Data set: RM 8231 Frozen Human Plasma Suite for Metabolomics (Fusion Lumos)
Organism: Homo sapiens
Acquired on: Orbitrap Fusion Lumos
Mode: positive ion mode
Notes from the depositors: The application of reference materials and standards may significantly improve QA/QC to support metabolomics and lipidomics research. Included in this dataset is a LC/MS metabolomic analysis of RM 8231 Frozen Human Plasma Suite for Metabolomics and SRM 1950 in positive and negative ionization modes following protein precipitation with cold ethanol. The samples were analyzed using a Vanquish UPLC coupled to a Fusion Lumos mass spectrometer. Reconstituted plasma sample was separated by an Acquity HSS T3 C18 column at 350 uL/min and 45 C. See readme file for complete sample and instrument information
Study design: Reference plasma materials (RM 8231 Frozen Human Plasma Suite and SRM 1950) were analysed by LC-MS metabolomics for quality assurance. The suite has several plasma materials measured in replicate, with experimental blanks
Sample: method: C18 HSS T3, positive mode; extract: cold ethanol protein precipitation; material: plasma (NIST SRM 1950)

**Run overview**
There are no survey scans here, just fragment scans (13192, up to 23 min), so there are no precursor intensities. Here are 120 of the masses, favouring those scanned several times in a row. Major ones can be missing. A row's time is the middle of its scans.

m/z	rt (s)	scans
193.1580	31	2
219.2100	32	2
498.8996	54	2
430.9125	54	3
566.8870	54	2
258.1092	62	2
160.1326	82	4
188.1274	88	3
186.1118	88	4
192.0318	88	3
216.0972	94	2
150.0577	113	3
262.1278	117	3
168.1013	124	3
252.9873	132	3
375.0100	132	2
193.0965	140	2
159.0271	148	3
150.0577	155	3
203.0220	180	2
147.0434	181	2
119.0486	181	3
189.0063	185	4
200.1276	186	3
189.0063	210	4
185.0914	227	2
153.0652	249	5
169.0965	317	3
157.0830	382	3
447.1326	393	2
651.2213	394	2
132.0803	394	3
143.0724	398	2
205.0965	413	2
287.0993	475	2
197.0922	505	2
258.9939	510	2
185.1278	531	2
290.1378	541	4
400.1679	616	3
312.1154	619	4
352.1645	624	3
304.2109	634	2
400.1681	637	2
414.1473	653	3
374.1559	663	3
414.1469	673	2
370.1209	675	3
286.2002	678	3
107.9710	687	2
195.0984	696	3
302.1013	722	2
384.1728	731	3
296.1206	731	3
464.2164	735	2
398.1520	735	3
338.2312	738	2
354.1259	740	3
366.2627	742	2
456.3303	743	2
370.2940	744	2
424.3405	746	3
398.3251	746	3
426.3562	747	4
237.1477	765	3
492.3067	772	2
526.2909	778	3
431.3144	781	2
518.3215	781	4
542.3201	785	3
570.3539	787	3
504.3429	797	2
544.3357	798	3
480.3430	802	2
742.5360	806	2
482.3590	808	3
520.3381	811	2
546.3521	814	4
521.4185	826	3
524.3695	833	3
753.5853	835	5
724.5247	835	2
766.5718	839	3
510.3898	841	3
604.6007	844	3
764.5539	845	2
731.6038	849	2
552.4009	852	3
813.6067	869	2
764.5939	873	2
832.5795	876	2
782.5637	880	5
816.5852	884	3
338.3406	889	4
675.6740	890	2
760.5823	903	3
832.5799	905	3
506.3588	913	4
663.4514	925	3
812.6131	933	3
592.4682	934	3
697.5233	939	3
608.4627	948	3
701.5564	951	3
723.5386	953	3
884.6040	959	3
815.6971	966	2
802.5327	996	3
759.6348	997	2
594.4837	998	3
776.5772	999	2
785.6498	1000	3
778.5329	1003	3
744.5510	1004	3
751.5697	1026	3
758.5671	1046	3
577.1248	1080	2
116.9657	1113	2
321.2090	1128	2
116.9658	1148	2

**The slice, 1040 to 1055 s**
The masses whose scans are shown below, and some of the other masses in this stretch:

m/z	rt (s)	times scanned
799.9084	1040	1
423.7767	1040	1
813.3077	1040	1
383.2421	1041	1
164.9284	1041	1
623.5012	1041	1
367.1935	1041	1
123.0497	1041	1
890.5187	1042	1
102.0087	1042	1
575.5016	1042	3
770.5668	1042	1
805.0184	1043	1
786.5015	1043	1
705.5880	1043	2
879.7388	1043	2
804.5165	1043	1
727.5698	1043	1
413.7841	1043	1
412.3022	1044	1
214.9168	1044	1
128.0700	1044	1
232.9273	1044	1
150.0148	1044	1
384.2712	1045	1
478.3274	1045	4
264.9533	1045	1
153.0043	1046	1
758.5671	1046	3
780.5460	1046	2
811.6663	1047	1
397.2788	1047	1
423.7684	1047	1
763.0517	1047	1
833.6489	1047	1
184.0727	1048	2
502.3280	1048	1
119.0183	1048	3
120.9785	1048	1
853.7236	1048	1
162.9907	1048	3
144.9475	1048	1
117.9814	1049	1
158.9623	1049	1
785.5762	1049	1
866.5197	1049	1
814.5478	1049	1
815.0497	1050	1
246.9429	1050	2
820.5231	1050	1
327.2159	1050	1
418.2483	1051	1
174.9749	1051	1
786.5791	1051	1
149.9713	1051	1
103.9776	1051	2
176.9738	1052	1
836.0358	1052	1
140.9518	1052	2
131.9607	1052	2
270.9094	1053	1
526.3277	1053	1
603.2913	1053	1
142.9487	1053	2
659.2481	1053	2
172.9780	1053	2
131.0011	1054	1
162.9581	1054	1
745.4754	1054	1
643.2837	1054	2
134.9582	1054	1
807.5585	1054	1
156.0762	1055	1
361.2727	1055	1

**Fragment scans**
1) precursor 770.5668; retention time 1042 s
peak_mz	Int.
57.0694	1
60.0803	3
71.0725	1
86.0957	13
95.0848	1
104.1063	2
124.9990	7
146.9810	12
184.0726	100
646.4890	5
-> Assigned ions: 184.0726 C5H15NO4P+, 124.9990 C2H6O4P+, 86.0957 C5H12N+. Ion formula probably C43H81NO8P+.

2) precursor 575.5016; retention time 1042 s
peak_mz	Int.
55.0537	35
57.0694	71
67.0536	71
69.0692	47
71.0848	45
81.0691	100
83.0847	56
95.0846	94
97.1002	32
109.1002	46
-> Ion C37H67O4+, likely [M+H-H2O]+ of C37H68O5; structure open. Class: Glycerolipids.

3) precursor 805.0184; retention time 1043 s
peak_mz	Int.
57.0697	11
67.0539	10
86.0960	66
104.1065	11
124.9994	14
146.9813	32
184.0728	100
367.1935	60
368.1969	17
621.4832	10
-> Small ions: 104.1065 C5H14NO+, 86.0960 C5H12N+, 67.0539 C5H7+, 57.0697 C4H9+. No confident formula. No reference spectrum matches.

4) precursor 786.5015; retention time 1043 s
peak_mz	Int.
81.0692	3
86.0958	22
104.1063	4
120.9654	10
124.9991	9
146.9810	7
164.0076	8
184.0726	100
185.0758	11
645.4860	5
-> Ion formula probably C43H74NNaO8P+. Class: Glycerophospholipids.

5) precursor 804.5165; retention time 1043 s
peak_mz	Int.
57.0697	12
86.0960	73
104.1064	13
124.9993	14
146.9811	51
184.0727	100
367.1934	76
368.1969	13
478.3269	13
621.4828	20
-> Small ions: 104.1064 C5H14NO+, 86.0960 C5H12N+, 57.0697 C4H9+. No confident formula. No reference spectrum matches.

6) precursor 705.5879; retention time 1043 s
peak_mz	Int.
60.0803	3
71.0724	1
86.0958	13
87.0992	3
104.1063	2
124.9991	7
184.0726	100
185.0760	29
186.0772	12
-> Fragments: 184.0726 C5H15NO4P+, 86.0958 C5H12N+. Level 3: SM 34:0;O2 | C39H81N2O6P | [M+H]+.

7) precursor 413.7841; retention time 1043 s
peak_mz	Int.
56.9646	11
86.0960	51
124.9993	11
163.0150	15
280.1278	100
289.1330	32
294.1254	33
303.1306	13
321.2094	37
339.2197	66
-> Small ions: 86.0960 C5H12N+. No confident formula. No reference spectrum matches.

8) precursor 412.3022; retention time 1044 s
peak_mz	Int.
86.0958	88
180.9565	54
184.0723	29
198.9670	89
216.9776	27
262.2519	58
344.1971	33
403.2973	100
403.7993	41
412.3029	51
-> Small ions: 86.0958 C5H12N+. No confident formula. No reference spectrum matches.

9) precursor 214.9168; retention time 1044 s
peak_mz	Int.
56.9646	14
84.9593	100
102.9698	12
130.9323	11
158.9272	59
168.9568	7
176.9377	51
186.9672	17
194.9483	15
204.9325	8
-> Reads as inorganic or metal-containing ion.

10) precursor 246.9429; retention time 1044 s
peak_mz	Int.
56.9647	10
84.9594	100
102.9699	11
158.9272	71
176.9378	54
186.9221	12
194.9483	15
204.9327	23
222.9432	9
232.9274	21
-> Reads as inorganic or metal-containing ion.

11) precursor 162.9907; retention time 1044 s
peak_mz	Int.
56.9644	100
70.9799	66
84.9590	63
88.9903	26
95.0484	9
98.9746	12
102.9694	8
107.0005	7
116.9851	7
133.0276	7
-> Probably not a sample metabolite as such: calcium adduct ion, CaC3H7O5+.

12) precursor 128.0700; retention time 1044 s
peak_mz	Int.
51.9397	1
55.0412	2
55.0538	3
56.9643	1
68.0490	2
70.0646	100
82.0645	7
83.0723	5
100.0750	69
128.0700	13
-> Assigned product ions: 100.0750 C5H10NO+, 82.0645 C5H8N+, 70.0646 C4H8N+. Composition C6H10NO2+; not identified further.
Structure candidates for C6H9NO2 [M+H]+, most likely first: 21% 5,6,7,7a-tetrahydro-3H-pyrrolo[1,2-c][1,3]oxazol-1-one, O=C1OCN2CCCC12 | 79% other

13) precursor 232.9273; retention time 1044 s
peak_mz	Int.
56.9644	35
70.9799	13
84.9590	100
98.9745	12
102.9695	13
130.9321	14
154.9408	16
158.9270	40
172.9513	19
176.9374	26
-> Reads as inorganic or metal-containing ion.

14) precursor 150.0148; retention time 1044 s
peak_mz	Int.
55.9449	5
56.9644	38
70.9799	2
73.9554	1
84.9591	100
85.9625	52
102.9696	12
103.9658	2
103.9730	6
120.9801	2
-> Reads as inorganic or metal-containing ion.

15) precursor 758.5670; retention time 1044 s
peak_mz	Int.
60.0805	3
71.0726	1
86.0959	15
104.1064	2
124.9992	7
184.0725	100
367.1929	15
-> PC 34:2, C42H80NO8P, [M+H]+; phosphatidylcholine by its class-specific fragments.

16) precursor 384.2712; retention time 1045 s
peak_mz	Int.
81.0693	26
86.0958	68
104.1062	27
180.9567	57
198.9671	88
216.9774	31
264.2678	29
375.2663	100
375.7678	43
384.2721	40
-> Small ions: 104.1062 C5H14NO+, 86.0958 C5H12N+, 81.0693 C6H9+. Commonly read as 104.1062 (choline), though other structures fit. No confident formula. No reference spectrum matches.

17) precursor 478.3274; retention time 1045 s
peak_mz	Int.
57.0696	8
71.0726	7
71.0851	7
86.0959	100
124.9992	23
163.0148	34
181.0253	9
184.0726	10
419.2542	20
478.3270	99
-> Lipid LPC 16:0 (C24H50NO7P, [M+H-H2O]+); chains and positions are not fixed.

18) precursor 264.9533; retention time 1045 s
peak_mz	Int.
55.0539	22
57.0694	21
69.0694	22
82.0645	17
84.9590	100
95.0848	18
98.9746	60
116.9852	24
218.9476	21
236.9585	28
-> Reads as inorganic or metal-containing ion. A better scan would help confirm this.

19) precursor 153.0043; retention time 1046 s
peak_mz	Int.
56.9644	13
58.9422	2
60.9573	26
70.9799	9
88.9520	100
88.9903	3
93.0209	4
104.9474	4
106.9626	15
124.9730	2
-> Reads as inorganic or metal-containing ion.

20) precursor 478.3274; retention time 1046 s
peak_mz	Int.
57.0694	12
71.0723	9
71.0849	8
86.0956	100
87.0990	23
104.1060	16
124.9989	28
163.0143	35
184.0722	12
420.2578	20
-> Lipid LPC 16:0 (C24H50NO7P, [M+H-H2O]+); chains and positions are not fixed.

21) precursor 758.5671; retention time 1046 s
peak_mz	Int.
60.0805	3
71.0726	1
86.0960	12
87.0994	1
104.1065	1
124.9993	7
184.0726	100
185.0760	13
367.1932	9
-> phosphatidylcholine; PC 34:2; C42H80NO8P; [M+H]+. Sum composition; the individual chains are not resolved.

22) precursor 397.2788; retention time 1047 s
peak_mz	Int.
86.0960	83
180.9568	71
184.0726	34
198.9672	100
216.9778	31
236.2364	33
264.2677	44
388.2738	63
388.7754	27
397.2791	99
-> Small ions: 86.0960 C5H12N+. No confident formula. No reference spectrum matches.

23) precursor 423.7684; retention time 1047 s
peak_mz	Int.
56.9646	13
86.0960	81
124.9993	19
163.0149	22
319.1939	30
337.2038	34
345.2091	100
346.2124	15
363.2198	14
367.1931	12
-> Small ions: 86.0960 C5H12N+. No confident formula. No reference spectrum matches.

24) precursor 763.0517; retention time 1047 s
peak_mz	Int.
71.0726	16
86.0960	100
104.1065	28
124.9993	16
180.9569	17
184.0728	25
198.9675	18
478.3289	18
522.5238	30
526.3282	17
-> Small ions: 104.1065 C5H14NO+, 86.0960 C5H12N+. Commonly read as 104.1065 (choline), though other structures fit. No confident formula. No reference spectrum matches.

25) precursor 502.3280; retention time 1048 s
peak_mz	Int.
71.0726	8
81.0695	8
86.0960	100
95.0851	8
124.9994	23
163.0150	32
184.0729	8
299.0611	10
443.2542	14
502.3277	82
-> Losses from the precursor: C3H9N to 443.2542. Ion C26H49NO6P+, likely [M+H]+ of C26H48NO6P; structure open.

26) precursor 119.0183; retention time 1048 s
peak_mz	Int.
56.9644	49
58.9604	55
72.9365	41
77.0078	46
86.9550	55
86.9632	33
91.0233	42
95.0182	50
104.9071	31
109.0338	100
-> Probably not a sample metabolite as such: magnesium adduct ion, MgC2H7O4+.

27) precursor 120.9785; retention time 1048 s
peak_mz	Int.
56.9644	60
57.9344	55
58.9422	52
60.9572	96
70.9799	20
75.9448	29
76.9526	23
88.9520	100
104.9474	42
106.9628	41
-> Reads as inorganic or metal-containing ion.

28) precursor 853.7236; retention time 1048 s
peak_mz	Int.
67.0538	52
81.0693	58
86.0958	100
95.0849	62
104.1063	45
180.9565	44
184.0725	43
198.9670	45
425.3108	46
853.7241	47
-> Small ions: 104.1063 C5H14NO+, 95.0849 C7H11+, 86.0958 C5H12N+, 81.0693 C6H9+, 67.0538 C5H7+. Commonly read as 104.1063 (choline), though other structures fit. No confident formula. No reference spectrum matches.

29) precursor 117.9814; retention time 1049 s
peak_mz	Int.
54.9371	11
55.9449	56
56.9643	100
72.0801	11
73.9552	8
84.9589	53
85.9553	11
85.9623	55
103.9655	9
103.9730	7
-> Reads as inorganic or metal-containing ion.

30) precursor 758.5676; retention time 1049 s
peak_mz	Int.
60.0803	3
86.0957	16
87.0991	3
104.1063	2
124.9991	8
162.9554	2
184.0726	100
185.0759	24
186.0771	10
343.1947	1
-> Fragments are those of a phosphatidylcholine. Mass fits PC 34:2, C42H80NO8P, as [M+H]+.

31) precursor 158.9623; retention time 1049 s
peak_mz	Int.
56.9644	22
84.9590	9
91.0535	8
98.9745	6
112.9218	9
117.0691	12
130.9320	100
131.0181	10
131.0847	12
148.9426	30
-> No confident formula. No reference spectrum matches.

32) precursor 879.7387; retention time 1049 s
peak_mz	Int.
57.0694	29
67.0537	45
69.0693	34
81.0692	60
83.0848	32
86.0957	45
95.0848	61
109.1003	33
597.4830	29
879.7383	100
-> Small ions: 95.0848 C7H11+, 86.0957 C5H12N+, 81.0692 C6H9+, 69.0693 C5H9+, 67.0537 C5H7+. No confident formula. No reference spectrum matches.

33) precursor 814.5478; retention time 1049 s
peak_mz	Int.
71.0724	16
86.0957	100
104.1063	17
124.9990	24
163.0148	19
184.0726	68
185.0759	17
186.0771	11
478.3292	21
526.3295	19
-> Ion formula probably C44H79NO10P+. The selected precursor is its M+2 isotope peak.

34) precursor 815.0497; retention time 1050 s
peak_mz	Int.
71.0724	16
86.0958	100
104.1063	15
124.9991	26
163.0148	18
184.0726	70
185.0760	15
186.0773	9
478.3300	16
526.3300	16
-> Small ions: 104.1063 C5H14NO+, 86.0958 C5H12N+. Commonly read as 104.1063 (choline), though other structures fit. No confident formula. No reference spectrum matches.

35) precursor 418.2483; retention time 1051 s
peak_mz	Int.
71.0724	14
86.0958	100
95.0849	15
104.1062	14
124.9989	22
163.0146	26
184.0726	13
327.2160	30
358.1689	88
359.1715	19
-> Small ions: 104.1062 C5H14NO+, 95.0849 C7H11+, 86.0958 C5H12N+. No confident formula. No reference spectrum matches.

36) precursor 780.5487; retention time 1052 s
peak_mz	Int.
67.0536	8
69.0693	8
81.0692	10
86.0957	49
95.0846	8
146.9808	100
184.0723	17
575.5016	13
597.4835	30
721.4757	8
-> Peaks explained: 597.4835 C39H65O4+, 146.9808 C2H5NaO4P+, 86.0957 C5H12N+, 81.0692 C6H9+. Ion C42H80NNaO8P+, likely [M+Na]+ of C42H80NO8P; structure open. Class: Glycerophospholipids.

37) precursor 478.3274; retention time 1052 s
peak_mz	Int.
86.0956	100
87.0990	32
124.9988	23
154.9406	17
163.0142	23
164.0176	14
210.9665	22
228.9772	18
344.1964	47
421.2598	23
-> Composition C24H49NO6P+; not identified further.

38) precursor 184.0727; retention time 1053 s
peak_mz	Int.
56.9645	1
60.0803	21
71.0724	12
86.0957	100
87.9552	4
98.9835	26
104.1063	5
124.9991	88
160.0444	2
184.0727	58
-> Peaks explained: 124.9991 C2H6O4P+, 104.1063 C5H14NO+, 98.9835 H4O4P+, 86.0957 C5H12N+, 60.0803 C3H10N+. Composition C5H15NO4P+; not identified further.

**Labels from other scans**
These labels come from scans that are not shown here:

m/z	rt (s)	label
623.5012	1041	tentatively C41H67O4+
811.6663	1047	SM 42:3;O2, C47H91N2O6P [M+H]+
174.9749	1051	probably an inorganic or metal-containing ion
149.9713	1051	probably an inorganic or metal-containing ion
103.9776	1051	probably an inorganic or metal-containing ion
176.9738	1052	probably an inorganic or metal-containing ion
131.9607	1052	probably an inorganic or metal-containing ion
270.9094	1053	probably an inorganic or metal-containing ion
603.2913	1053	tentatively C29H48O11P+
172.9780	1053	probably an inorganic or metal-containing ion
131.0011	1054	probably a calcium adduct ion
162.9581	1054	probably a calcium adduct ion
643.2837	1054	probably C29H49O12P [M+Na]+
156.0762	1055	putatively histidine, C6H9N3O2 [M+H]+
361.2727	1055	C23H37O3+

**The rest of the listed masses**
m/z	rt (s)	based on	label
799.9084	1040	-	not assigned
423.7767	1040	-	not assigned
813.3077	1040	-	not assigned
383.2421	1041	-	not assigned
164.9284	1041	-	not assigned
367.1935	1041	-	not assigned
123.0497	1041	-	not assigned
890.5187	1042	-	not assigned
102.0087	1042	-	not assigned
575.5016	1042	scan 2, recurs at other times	probably C37H68O5 [M+H-H2O]+ (perhaps background, or a peak's tail)
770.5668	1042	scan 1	tentatively C43H81NO8P+
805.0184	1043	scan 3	not assigned
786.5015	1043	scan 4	tentatively C43H74NNaO8P+
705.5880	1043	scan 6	SM 34:0;O2, C39H81N2O6P [M+H]+
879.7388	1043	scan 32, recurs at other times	not assigned (perhaps background, or a peak's tail)
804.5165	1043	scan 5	not assigned
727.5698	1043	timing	probably [M+Na]+ of the molecule that gives 705.5880 (SM 34:0;O2)
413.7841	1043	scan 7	not assigned
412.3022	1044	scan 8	not assigned
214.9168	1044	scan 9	probably an inorganic or metal-containing ion
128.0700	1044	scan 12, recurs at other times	C6H10NO2+ (perhaps background, or a peak's tail)
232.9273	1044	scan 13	probably an inorganic or metal-containing ion
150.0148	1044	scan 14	probably an inorganic or metal-containing ion
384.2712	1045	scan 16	not assigned
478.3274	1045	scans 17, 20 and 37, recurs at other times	LPC 16:0, C24H50NO7P [M+H-H2O]+ (perhaps background, or a peak's tail)
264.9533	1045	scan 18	probably an inorganic or metal-containing ion
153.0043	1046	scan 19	probably an inorganic or metal-containing ion
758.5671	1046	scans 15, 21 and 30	PC 34:2, C42H80NO8P [M+H]+
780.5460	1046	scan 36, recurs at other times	probably C42H80NO8P [M+Na]+ (perhaps background, or a peak's tail)
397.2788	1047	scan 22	not assigned
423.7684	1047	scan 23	not assigned
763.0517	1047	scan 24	not assigned
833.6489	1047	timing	probably [M+Na]+ of the molecule that gives 811.6663 (SM 42:3;O2)
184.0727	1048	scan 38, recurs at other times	C5H15NO4P+ (perhaps background, or a peak's tail)
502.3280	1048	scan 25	probably C26H48NO6P [M+H]+
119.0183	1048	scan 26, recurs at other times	probably a magnesium adduct ion (perhaps background, or a peak's tail)
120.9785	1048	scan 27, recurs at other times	probably an inorganic or metal-containing ion (perhaps background, or a peak's tail)
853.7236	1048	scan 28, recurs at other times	not assigned (perhaps background, or a peak's tail)
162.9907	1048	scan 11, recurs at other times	probably a calcium adduct ion (perhaps background, or a peak's tail)
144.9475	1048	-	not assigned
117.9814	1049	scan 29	probably an inorganic or metal-containing ion
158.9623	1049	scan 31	not assigned
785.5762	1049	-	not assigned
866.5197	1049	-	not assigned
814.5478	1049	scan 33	perhaps an isotope peak of C44H79NO10P+
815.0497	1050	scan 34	not assigned
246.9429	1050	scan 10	probably an inorganic or metal-containing ion
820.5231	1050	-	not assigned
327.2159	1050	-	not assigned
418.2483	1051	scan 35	not assigned
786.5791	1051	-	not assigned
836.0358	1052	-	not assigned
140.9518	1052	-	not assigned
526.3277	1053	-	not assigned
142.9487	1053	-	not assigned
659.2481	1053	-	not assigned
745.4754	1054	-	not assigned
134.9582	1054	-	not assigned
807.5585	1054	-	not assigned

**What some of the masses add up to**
- At 1043 s, 2 masses probably come from one molecule, SM 34:0;O2 (C39H81N2O6P): 705.5880 [M+H]+ and 727.5698 [M+Na]+.
- At 1047 s, 2 masses probably come from one molecule, SM 42:3;O2 (C47H91N2O6P): 811.6663 [M+H]+ and 833.6489 [M+Na]+.